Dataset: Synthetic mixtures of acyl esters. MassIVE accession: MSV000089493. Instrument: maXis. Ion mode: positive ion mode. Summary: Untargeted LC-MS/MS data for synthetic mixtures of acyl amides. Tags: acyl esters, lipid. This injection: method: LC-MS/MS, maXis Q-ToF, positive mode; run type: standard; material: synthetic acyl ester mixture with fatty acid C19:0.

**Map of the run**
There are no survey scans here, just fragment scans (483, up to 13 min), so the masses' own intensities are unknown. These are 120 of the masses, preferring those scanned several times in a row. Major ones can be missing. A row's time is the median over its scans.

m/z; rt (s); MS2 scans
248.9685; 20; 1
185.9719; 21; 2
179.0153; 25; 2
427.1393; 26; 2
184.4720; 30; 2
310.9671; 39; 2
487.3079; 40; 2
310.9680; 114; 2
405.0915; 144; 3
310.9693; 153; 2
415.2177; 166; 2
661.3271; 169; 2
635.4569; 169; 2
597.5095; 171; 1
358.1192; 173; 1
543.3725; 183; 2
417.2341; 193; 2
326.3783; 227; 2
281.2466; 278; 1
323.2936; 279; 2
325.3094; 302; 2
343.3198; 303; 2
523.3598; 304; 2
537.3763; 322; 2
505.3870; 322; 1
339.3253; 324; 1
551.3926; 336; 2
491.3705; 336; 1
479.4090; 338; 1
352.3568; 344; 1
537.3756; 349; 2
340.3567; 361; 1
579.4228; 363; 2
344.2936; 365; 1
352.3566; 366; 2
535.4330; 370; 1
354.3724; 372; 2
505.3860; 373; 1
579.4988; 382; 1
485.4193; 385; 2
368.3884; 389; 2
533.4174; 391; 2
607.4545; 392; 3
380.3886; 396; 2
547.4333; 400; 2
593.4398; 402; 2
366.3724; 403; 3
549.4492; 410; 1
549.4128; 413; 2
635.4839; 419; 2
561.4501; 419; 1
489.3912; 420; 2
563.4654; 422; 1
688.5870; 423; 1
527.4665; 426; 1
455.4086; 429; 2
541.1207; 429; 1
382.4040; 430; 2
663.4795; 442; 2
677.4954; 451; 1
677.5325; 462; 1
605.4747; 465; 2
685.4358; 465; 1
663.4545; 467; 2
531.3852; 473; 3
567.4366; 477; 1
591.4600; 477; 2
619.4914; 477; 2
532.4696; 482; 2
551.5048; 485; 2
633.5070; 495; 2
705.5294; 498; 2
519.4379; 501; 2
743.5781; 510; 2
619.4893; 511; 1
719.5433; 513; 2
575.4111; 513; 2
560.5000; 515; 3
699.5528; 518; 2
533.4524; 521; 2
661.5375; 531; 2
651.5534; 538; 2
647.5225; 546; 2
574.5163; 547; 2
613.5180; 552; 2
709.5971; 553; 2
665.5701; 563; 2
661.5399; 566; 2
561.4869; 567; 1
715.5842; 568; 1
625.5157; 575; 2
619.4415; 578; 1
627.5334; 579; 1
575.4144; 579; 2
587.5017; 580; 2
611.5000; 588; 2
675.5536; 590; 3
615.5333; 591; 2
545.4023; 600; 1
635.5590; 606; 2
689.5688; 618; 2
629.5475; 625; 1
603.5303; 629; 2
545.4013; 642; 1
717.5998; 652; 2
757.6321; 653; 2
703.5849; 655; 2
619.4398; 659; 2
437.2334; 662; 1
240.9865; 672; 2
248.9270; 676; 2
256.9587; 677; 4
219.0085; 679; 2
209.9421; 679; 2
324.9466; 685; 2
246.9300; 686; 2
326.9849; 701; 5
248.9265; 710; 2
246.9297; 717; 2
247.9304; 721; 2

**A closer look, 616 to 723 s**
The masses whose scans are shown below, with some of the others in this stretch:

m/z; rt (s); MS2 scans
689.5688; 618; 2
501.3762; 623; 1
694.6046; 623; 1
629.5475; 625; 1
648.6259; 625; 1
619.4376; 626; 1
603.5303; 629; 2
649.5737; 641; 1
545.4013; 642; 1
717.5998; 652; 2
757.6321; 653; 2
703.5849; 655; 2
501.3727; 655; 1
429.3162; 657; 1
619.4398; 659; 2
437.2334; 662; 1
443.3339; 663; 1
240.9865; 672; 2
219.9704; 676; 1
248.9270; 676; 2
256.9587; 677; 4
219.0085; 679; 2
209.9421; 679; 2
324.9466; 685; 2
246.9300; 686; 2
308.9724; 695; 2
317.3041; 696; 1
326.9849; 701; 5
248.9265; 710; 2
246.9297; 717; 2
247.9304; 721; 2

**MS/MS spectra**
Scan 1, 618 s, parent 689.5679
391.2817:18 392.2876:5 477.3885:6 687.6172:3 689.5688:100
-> Ion formula probably C41H78NaO6+.
Peak formulas, by exact mass:
391.2817: C22H40NaO4+
477.3885: C28H54NaO4+
689.5688: C41H78NaO6+ (precursor)

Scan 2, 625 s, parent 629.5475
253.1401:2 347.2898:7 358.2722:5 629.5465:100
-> Ion C39H74NaO4+, likely [M+Na]+ of C39H74O4; structure open. This ion alone may not settle the call. Confidence 0.74.
Peak formulas, by exact mass:
253.1401: C12H22NaO4+
347.2898: C21H40NaO2+
629.5465: C39H74NaO4+ (precursor)

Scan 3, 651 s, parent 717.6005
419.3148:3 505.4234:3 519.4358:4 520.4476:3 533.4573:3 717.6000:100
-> Ion C43H82NaO6+, likely [M+Na]+ of C43H82O6; structure open. Confidence 0.78.
Peak formulas, by exact mass:
519.4358: C31H60NaO4+
533.4573: C34H61O4+
717.6000: C43H82NaO6+ (precursor)

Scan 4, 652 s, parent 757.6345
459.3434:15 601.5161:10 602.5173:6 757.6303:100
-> Ion formula probably C46H86NaO6+.
Peak formulas, by exact mass:
459.3434: C27H48NaO4+
757.6303: C46H86NaO6+ (precursor)

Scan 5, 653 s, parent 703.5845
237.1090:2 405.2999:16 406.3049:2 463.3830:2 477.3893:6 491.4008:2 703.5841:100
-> Ion formula probably C42H80NaO6+. A better scan would help confirm this.

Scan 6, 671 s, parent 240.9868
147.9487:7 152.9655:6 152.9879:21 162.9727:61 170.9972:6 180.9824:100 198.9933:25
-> Reads as inorganic or metal-containing ion. Confidence 0.80.

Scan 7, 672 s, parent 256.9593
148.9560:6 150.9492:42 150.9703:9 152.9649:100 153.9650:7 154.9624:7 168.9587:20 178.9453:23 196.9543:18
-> Reads as inorganic or metal-containing ion. Confidence 0.80.

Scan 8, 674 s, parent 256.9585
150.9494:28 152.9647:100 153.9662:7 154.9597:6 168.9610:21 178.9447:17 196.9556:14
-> Reads as inorganic or metal-containing ion. Confidence 0.80.

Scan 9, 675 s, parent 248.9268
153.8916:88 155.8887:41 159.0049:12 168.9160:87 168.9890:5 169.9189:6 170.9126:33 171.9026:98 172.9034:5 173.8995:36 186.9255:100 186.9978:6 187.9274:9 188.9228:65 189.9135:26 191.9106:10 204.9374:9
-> Reads as inorganic or metal-containing ion. Confidence 0.80.

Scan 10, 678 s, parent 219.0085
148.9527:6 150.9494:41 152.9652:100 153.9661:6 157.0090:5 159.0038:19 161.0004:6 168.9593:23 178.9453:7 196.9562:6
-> Reads as inorganic or metal-containing ion. Confidence 0.80.

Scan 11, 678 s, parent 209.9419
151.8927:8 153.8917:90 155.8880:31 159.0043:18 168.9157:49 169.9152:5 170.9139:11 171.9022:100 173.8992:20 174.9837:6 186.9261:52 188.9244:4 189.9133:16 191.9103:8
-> Reads as inorganic or metal-containing ion. Confidence 0.80.

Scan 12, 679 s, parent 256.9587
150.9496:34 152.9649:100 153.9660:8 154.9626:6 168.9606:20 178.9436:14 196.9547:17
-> Reads as inorganic or metal-containing ion. Confidence 0.80.

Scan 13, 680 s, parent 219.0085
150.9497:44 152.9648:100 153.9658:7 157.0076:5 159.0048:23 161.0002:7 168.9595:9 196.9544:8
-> Reads as inorganic or metal-containing ion. Confidence 0.80.

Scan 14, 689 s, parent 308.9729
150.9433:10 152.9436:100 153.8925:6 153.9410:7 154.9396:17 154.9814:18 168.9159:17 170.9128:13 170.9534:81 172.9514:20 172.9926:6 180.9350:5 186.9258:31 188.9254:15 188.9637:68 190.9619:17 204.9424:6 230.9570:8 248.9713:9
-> Reads as inorganic or metal-containing ion. Confidence 0.80.

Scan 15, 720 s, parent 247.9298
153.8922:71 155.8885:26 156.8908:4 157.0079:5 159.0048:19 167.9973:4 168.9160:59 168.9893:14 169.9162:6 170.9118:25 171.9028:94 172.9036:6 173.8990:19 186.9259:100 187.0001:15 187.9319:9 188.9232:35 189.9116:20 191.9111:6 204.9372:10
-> Reads as inorganic or metal-containing ion. Confidence 0.80.

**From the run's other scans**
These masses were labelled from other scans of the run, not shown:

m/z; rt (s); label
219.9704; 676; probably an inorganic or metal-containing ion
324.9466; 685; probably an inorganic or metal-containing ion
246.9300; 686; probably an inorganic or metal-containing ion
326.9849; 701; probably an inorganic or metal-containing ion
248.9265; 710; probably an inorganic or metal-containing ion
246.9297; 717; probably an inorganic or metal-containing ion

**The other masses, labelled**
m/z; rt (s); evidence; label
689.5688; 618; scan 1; tentatively C41H78NaO6+
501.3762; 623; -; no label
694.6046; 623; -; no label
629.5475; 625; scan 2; probably C39H74O4 [M+Na]+
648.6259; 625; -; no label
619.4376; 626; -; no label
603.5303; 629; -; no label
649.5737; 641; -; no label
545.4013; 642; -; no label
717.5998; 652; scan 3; probably C43H82O6 [M+Na]+
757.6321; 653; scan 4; tentatively C46H86NaO6+
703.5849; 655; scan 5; tentatively C42H80NaO6+
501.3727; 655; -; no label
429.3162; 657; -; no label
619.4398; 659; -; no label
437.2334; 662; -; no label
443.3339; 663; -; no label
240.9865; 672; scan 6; probably an inorganic or metal-containing ion
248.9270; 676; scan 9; probably an inorganic or metal-containing ion
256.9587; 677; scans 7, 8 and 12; probably an inorganic or metal-containing ion
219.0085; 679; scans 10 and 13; probably an inorganic or metal-containing ion
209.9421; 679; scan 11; probably an inorganic or metal-containing ion
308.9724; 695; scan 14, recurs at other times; probably an inorganic or metal-containing ion (perhaps background, or a peak's tail)
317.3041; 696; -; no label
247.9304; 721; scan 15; probably an inorganic or metal-containing ion